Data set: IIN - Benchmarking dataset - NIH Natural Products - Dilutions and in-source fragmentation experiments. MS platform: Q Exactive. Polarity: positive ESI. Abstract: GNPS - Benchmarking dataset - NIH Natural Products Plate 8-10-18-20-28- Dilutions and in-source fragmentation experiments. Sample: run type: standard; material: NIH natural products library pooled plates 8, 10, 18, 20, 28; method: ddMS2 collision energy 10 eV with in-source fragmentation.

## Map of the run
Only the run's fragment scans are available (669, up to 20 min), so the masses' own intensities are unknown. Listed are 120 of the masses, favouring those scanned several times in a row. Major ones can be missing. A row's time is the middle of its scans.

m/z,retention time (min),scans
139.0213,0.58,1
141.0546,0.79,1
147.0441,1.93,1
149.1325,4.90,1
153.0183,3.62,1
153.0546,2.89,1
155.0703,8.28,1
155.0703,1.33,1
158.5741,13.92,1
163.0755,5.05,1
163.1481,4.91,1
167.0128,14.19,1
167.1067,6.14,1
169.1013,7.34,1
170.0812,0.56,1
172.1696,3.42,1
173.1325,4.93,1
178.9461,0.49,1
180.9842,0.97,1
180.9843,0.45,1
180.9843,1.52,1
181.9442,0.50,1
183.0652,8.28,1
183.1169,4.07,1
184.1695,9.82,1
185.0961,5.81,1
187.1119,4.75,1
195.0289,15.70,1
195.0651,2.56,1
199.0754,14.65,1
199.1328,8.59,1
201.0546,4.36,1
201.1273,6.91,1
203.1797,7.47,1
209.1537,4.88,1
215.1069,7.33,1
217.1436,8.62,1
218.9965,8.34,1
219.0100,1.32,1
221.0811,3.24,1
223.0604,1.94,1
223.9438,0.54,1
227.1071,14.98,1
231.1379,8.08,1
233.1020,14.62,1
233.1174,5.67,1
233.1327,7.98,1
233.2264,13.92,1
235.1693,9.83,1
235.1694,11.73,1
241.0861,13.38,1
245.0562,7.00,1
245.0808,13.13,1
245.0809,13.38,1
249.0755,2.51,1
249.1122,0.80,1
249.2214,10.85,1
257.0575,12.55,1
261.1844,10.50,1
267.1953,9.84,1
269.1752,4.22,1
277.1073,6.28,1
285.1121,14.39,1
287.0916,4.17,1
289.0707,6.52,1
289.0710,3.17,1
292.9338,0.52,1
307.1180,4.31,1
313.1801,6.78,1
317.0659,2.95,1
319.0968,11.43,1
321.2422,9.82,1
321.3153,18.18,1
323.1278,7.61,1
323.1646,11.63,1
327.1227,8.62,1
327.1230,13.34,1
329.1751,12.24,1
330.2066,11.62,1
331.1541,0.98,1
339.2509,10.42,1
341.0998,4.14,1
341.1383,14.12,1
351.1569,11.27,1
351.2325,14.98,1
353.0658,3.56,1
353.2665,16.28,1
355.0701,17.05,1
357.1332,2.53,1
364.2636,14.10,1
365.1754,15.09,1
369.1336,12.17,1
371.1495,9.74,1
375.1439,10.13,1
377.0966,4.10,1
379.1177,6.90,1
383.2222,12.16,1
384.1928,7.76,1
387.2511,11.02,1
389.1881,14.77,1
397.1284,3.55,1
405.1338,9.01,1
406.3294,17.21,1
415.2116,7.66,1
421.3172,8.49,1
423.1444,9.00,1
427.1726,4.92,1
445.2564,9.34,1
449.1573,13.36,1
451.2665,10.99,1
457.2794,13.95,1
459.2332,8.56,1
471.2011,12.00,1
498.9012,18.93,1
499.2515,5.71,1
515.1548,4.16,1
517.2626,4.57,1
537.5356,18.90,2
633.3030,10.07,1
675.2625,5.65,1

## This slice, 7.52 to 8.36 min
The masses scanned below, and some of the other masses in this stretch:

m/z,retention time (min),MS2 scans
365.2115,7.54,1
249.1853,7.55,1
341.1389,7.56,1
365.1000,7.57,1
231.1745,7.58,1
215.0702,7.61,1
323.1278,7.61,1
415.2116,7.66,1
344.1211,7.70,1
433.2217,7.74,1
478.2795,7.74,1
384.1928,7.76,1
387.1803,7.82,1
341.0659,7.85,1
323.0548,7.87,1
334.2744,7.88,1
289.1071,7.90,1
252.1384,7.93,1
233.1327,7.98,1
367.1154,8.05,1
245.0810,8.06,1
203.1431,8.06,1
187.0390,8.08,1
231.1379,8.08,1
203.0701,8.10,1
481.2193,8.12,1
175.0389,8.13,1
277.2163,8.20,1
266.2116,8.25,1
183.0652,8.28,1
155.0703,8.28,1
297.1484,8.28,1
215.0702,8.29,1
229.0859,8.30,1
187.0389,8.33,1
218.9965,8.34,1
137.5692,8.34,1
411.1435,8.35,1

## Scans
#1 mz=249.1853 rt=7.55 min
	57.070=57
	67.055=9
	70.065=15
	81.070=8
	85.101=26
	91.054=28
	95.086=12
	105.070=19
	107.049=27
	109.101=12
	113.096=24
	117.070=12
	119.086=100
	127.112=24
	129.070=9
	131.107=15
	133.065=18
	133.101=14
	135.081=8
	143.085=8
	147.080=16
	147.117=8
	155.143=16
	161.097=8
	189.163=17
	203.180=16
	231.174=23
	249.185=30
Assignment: Neutral losses: H2O to 231.174, CH2O2 to 203.180, C2H4O2 to 189.163. Low-mass fragments fit 155.143 C10H19O+, 147.117 C11H15+, 135.081 C9H11O+, 133.101 C10H13+, 131.107 C7H15O2+, 127.112 C8H15O+, 119.086 C9H11+, 117.070 C9H9+, 113.096 C7H13O+, 109.101 C8H13+, 107.049 C7H7O+, 105.070 C8H9+, 95.086 C7H11+, 91.054 C7H7+, 85.101 C6H13+, 81.070 C6H9+, 70.065 C4H8N+, 67.055 C5H7+, 57.070 C4H9+.

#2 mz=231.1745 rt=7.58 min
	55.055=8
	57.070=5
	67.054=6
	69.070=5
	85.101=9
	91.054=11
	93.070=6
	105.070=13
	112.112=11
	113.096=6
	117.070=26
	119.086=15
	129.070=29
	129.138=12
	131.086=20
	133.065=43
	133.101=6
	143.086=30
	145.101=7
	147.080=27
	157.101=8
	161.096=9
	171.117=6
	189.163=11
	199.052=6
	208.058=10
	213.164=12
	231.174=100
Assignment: Ion formula C16H23O+; adduct and structure open. (p = 0.99).
Annotated peaks: 55.055 = C4H7+; 57.070 = C4H9+; 67.054 = C5H7+; 69.070 = C5H9+; 85.101 = C6H13+; 91.054 = C7H7+; 93.070 = C7H9+; 105.070 = C8H9+; 113.096 = C7H13O+; 117.070 = C9H9+; 119.086 = C9H11+; 129.070 = C10H9+; 131.086 = C10H11+; 133.065 = C9H9O+ (C7H14 lost); 133.101 = C10H13+ (C6H10O lost); 143.086 = C11H11+ (C5H12O lost); 145.101 = C11H13+ (C5H10O lost); 147.080 = C10H11O+ (C6H12 lost); 157.101 = C12H13+ (C4H10O lost); 161.096 = C11H13O+ (C5H10 lost); 171.117 = C13H15+ (C3H8O lost); 189.163 = C14H21+ (C2H2O lost); 213.164 = C16H21+ (H2O lost); 231.174 = C16H23O+ (precursor)

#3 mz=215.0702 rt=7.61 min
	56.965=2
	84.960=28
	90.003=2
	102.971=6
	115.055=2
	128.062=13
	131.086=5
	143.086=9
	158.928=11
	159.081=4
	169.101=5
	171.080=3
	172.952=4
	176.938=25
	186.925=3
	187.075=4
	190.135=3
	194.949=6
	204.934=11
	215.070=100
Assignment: Best ion formula, uncertain: C13H11O3+.

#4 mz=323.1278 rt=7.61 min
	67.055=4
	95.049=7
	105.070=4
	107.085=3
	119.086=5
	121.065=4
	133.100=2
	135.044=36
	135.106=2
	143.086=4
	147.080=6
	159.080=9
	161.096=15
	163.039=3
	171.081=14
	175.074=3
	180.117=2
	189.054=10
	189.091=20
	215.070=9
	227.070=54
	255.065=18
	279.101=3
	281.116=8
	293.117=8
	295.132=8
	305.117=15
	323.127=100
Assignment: Ion formula C20H19O4+; adduct and structure open. (p = 0.99).
Annotated peaks: 67.055 = C5H7+; 95.049 = C6H7O+; 105.070 = C8H9+; 107.085 = C8H11+; 119.086 = C9H11+; 121.065 = C8H9O+; 133.100 = C10H13+; 135.044 = C8H7O2+; 143.086 = C11H11+; 147.080 = C10H11O+; 159.080 = C11H11O+; 161.096 = C11H13O+; 163.039 = C9H7O3+; 171.081 = C12H11O+; 189.054 = C11H9O3+; 189.091 = C12H13O2+; 215.070 = C13H11O3+; 227.070 = C14H11O3+ (C6H8O lost); 255.065 = C15H11O4+ (C5H8 lost); 279.101 = C18H15O3+ (C2H4O lost); 281.116 = C18H17O3+ (C2H2O lost); 293.117 = C19H17O3+ (CH2O lost); 295.132 = C19H19O3+ (CO lost); 305.117 = C20H17O3+ (H2O lost); 323.127 = C20H19O4+ (precursor)

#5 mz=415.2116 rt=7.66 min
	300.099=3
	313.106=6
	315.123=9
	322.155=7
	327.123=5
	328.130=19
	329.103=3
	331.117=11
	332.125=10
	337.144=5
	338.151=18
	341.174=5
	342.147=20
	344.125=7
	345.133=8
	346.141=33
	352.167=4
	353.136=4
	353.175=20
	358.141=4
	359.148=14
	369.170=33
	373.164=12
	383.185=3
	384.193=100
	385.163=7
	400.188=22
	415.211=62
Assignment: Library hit: Schizandrin; C24H32O7; [M+H-H2O]+; COc1cc2c(c(OC)c1OC)-c1c(cc(OC)c(OC)c1OC)CC(C)(O)C(C)C2. Belongs to Phenylpropanoids and polyketides / Tannins.
Annotated peaks: 313.106 = C18H17O5+; 315.123 = C18H19O5+; 327.123 = C19H19O5+ (C5H12O lost); 328.130 = C19H20O5+•; 329.103 = C18H17O6+ (C6H14 lost); 331.117 = C18H19O6+ (C6H12 lost); 332.125 = C18H20O6+•; 337.144 = C21H21O4+; 338.151 = C21H22O4+•; 341.174 = C21H25O4+ (C3H6O2 lost); 342.147 = C20H22O5+•; 345.133 = C19H21O6+ (C5H10 lost); 346.141 = C19H22O6+•; 353.175 = C22H25O4+ (C2H6O2 lost); 359.148 = C20H23O6+ (C4H8 lost); 369.170 = C22H25O5+ (C2H6O lost); 373.164 = C21H25O6+ (C3H6 lost); 383.185 = C23H27O5+ (CH4O lost); 384.193 = C23H28O5+•; 385.163 = C22H25O6+ (C2H6 lost); 400.188 = C23H28O6+•; 415.211 = C24H31O6+ (precursor)

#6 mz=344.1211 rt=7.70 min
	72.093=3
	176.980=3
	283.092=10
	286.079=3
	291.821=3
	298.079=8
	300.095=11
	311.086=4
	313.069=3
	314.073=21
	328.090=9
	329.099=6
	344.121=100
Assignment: Neutral losses: C2H6O to 298.079.

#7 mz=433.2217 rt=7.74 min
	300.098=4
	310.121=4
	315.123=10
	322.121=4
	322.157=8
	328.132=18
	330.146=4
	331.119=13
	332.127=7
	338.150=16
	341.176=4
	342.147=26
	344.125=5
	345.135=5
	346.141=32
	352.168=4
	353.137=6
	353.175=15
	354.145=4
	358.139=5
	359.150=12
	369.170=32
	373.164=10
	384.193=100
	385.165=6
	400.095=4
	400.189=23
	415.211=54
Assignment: Elutes with scan 5, and together they fit one molecule, C24H32O7, as [M+H-H2O]+ there and [M+H]+ here. The ion is then C24H33O7+.
Candidates for C24H32O7 [M+H]+, with the chance of each: Schizandrin, COc1cc2c(c(OC)c1OC)-c1c(cc(OC)c(OC)c1OC)CC(C)(O)C(C)C2 44%; none of these 56%
Annotated peaks: 315.123 = C18H19O5+; 328.132 = C19H20O5+•; 331.119 = C18H19O6+; 342.147 = C20H22O5+•; 346.141 = C19H22O6+•; 353.137 = C21H21O5+; 353.175 = C22H25O4+; 359.150 = C20H23O6+ (C4H10O lost); 369.170 = C22H25O5+; 373.164 = C21H25O6+ (C3H8O lost); 384.193 = C23H28O5+•; 385.165 = C22H25O6+; 400.189 = C23H28O6+•; 415.211 = C24H31O6+ (H2O lost)

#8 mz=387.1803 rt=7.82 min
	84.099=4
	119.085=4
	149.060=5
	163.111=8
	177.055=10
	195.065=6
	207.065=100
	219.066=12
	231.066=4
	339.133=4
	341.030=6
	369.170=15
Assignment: Ion formula C22H27O6+; adduct and structure open. (p = 0.99). Class: Isocoumarans.
Annotated peaks: 119.085 = C9H11+; 149.060 = C9H9O2+; 163.111 = C11H15O+; 177.055 = C10H9O3+; 195.065 = C10H11O4+; 207.065 = C11H11O4+; 219.066 = C12H11O4+; 369.170 = C22H25O5+ (H2O lost)

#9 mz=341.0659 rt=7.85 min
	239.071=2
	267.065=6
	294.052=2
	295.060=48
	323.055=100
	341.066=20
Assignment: Likely formula C18H12O7 ([M+H]+, ion C18H13O7+). (p = 0.81). Class: Benzopyrans.
Candidates for C18H12O7 [M+H]+, with the chance of each: Austocystin I, COc1c2c(cc3oc4cccc(O)c4c(=O)c13)OC1OC=CC21O 7%; O=C1C=C(O)Cc2c1c(O)c1c(O)c3c(cc1c2O)OC1OC=CC31 5%; COc1c2c(cc3c(=O)c4cccc(O)c4oc13)OC1OC=CC21O 4%; none of these 84%
Annotated peaks: 267.065 = C16H11O4+ (C2H2O3 lost); 295.060 = C17H11O5+ (CH2O2 lost); 323.055 = C18H11O6+ (H2O lost); 341.066 = C18H13O7+ (precursor)

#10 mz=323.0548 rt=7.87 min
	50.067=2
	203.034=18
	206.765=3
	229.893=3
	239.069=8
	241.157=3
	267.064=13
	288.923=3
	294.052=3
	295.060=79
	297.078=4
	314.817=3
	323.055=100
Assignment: Appears at about the same time as scan 9, and together they fit one molecule, C18H12O7, as [M+H]+ there and [M+H-H2O]+ here. That would make the ion C18H11O6+.
Candidates for C18H10O6 [M+H]+, with the chance of each: 6-Deoxyversicolorin A, O=C1c2cccc(O)c2C(=O)c2c1cc1c(c2O)C2C=COC2O1 10%; 5,7,12-trihydroxy-3H-tetracene-2,6,11-trione, O=C1C=c2c(O)c3c(c(O)c2=CC1)C(=O)c1c(O)cccc1C3=O 4%; none of these 86%
Annotated peaks: 203.034 = C11H7O4+; 239.069 = C15H11O3+ (C3O3 lost); 295.060 = C17H11O5+ (CO lost); 323.055 = C18H11O6+ (precursor)

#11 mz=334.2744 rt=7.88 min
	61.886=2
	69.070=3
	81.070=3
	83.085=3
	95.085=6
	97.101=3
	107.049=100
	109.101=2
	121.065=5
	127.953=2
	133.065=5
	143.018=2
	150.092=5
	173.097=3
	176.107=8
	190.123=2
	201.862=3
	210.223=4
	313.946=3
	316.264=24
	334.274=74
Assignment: [M+H]+, C21H35NO2, CCC(C)CC(C)C=CCCC(O)C(Cc1ccc(O)cc1)NC, 4-[(E)-3-Hydroxy-8,10-dimethyl-2-(methylamino)dodec-6-enyl]phenol [level 2] Chain, branch and double-bond positions are not determined. Belongs to Benzene and substituted derivatives.
Annotated peaks: 69.070 = C5H9+; 81.070 = C6H9+; 83.085 = C6H11+; 95.085 = C7H11+; 97.101 = C7H13+; 107.049 = C7H7O+; 109.101 = C8H13+; 121.065 = C8H9O+; 133.065 = C9H9O+; 150.092 = C9H12NO+; 176.107 = C11H14NO+; 210.223 = C14H28N+; 316.264 = C21H34NO+ (H2O lost); 334.274 = C21H36NO2+ (precursor)

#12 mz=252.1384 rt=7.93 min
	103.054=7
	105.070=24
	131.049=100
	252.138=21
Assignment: Ion formula C17H18NO+; adduct and structure open. (p = 1.00). Class: Cinnamic acids and derivatives.
Annotated peaks: 103.054 = C8H7+; 105.070 = C8H9+; 131.049 = C9H7O+; 252.138 = C17H18NO+ (precursor)

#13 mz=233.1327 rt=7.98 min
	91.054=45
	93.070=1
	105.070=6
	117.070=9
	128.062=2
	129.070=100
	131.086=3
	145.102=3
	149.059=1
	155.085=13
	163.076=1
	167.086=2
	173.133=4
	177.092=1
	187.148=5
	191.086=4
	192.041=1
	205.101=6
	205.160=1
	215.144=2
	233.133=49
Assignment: Ion formula C18H17+; adduct and structure open. (p = 1.00).
Annotated peaks: 91.054 = C7H7+; 105.070 = C8H9+; 117.070 = C9H9+; 129.070 = C10H9+; 155.085 = C12H11+ (C6H6 lost); 191.086 = C15H11+ (C3H6 lost); 205.101 = C16H13+ (C2H4 lost); 233.133 = C18H17+ (precursor)

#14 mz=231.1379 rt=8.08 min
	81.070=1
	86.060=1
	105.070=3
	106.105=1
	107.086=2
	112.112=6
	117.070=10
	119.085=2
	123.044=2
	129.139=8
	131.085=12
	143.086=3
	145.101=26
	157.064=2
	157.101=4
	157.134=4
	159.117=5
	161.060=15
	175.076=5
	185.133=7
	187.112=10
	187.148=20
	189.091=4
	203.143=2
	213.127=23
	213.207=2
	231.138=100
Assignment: Ion formula C15H19O2+; adduct and structure open. (p = 1.00).
Annotated peaks: 81.070 = C6H9+; 105.070 = C8H9+; 107.086 = C8H11+; 117.070 = C9H9+; 119.085 = C9H11+; 123.044 = C7H7O2+; 131.085 = C10H11+; 143.086 = C11H11+ (C4H8O2 lost); 145.101 = C11H13+ (C4H6O2 lost); 157.064 = C11H9O+ (C4H10O lost); 157.101 = C12H13+ (C3H6O2 lost); 159.117 = C12H15+ (C3H4O2 lost); 161.060 = C10H9O2+ (C5H10 lost); 175.076 = C11H11O2+ (C4H8 lost); 185.133 = C14H17+ (CH2O2 lost); 187.112 = C13H15O+ (C2H4O lost); 187.148 = C14H19+ (CO2 lost); 189.091 = C12H13O2+ (C3H6 lost); 203.143 = C14H19O+ (CO lost); 213.127 = C15H17O+ (H2O lost); 231.138 = C15H19O2+ (precursor)

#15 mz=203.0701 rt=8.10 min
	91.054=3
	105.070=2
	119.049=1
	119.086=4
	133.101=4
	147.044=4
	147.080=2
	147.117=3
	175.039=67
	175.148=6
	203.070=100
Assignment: Likely formula C12H10O3 ([M+H]+, ion C12H11O3+). (p = 0.95). Class: Coumarins and derivatives.
Candidates for C12H10O3 [M+H]+, with the chance of each: 7-hydroxy-8-prop-2-enylchromen-2-one, C=CCc1c(O)ccc2ccc(=O)oc12 34%; 8-methyl-8,9-dihydrofuro[2,3-h]chromen-2-one, CC1Cc2c(ccc3ccc(=O)oc23)O1 7%; 6-hydroxy-5-prop-2-enylchromen-4-one, C=CCc1c(O)ccc2occc(=O)c12 5%; 6-hydroxy-5-prop-2-enylchromen-2-one, C=CCc1c(O)ccc2oc(=O)ccc12 4%; 7-allyloxycoumarin, C=CCOc1ccc2ccc(=O)oc2c1 4%; none of these 46%
Annotated peaks: 119.086 = C9H11+ (C3O3 lost); 147.044 = C9H7O2+ (C3H4O lost); 175.039 = C10H7O3+ (C2H4 lost); 203.070 = C12H11O3+ (precursor)

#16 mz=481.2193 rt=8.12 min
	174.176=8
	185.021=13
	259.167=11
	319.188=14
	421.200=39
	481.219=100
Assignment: Likely formula C26H34O7 ([M+Na]+, ion C26H34NaO7+). (p = 0.97).
Annotated peaks: 185.021 = C9H6NaO3+; 259.167 = C15H24NaO2+; 319.188 = C17H28NaO4+; 481.219 = C26H34NaO7+ (precursor)

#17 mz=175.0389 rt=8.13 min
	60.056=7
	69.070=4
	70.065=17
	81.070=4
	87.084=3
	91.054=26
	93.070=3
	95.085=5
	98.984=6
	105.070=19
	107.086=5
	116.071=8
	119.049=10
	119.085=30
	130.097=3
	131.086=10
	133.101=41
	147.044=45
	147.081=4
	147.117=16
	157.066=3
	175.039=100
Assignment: Neutral losses: CO to 147.044. Low-mass fragments fit 70.065 C4H8N+.

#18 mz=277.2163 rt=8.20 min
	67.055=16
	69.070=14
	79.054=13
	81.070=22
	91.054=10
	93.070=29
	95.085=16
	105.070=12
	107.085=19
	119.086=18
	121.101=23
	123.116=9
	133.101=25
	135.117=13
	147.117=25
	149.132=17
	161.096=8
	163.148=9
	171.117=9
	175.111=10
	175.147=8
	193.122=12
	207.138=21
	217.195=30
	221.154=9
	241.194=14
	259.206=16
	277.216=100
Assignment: Ion formula C18H29O2+; adduct and structure open. (p = 1.00).
Annotated peaks: 67.055 = C5H7+; 69.070 = C5H9+; 79.054 = C6H7+; 81.070 = C6H9+; 91.054 = C7H7+; 93.070 = C7H9+; 95.085 = C7H11+; 105.070 = C8H9+; 107.085 = C8H11+; 119.086 = C9H11+; 121.101 = C9H13+; 123.116 = C9H15+; 133.101 = C10H13+; 135.117 = C10H15+; 147.117 = C11H15+; 149.132 = C11H17+; 161.096 = C11H13O+; 163.148 = C12H19+; 175.111 = C12H15O+; 175.147 = C13H19+; 193.122 = C12H17O2+ (C6H12 lost); 207.138 = C13H19O2+ (C5H10 lost); 217.195 = C16H25+ (C2H4O2 lost); 221.154 = C14H21O2+ (C4H8 lost); 241.194 = C18H25+ (2 H2O lost); 259.206 = C18H27O+ (H2O lost); 277.216 = C18H29O2+ (precursor)

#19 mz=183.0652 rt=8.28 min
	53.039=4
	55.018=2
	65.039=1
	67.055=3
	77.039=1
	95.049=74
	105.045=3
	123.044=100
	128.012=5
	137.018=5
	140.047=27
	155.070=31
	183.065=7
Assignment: Neutral formula C9H10O4 ([M+H]+); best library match Syringaldehyde, SMILES COc1cc(C=O)cc(OC)c1O. Compound class: Benzenoids / Phenols.
Annotated peaks: 53.039 = C4H5+; 55.018 = C3H3O+; 65.039 = C5H5+; 67.055 = C5H7+; 77.039 = C6H5+ phenyl; 95.049 = C6H7O+ (C3H4O3 lost); 123.044 = C7H7O2+ (C2H4O2 lost); 140.047 = C7H8O3+•; 155.070 = C8H11O3+ (CO lost); 183.065 = C9H11O4+ (precursor)

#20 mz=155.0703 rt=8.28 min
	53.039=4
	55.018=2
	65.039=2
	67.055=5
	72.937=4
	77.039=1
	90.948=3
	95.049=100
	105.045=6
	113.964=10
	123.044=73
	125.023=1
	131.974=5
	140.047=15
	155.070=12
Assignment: Ion formula C8H11O3+; adduct and structure open. Possibly formed in the source. (p = 1.00).
Annotated peaks: 67.055 = C5H7+ (C3H4O3 lost); 95.049 = C6H7O+ (C2H4O2 lost); 123.044 = C7H7O2+ (CH4O lost); 140.047 = C7H8O3+•; 155.070 = C8H11O3+ (precursor)

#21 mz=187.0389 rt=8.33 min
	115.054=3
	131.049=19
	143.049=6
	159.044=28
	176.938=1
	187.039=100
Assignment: Ion formula C11H7O3+; adduct and structure open. (p = 1.00). Class: Coumarins and derivatives.
Annotated peaks: 115.054 = C9H7+ (C2O3 lost); 131.049 = C9H7O+ (C2O2 lost); 143.049 = C10H7O+ (CO2 lost); 159.044 = C10H7O2+ (CO lost); 187.039 = C11H7O3+ (precursor)

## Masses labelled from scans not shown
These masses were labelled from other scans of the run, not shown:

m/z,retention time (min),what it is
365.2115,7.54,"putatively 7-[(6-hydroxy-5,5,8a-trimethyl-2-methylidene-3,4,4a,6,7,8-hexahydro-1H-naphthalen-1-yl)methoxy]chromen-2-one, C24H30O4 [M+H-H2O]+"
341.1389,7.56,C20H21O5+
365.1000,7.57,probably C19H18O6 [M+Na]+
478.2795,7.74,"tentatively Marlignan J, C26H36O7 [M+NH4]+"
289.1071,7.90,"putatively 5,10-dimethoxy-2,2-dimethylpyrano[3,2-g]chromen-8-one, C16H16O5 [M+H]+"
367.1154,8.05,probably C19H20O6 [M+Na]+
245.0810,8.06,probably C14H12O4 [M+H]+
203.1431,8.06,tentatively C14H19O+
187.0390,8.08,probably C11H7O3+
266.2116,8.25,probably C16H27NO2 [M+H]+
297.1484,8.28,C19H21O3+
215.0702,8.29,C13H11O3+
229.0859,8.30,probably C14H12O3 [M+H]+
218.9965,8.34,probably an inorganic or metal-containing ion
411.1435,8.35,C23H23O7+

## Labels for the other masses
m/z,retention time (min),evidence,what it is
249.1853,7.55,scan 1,unlabelled
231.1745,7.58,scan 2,C16H23O+
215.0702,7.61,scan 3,tentatively C13H11O3+
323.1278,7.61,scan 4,C20H19O4+
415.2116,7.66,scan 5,"putatively Schizandrin, C24H32O7 [M+H-H2O]+"
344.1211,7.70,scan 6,unlabelled
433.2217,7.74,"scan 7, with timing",probably [M+H]+ of the molecule that gives 415.2116 (putatively Schizandrin)
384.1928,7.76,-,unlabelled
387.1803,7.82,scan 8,C22H27O6+
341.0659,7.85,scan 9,probably C18H12O7 [M+H]+
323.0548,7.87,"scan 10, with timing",probably [M+H-H2O]+ of the molecule that gives 341.0659 (C18H12O7)
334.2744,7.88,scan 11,"putatively 4-[(E)-3-Hydroxy-8,10-dimethyl-2-(methylamino)dodec-6-enyl]phenol or an isomer, C21H35NO2 [M+H]+"
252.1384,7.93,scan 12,C17H18NO+
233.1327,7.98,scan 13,C18H17+
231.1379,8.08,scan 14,C15H19O2+
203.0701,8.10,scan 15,probably C12H10O3 [M+H]+
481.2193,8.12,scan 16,probably C26H34O7 [M+Na]+
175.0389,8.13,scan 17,unlabelled
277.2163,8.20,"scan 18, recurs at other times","C18H29O2+ (perhaps background, or a peak's tail)"
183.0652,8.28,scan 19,"putatively Syringaldehyde, C9H10O4 [M+H]+"
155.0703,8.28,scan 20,C8H11O3+
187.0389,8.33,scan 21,C11H7O3+
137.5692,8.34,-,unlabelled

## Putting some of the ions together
- At 7.66 min, 2 masses probably come from one molecule, putatively Schizandrin (C24H32O7): 415.2116 [M+H-H2O]+ and 433.2217 [M+H]+.
- At 7.85 min, 2 masses probably come from one molecule, C18H12O7: 341.0659 [M+H]+ and 323.0548 [M+H-H2O]+.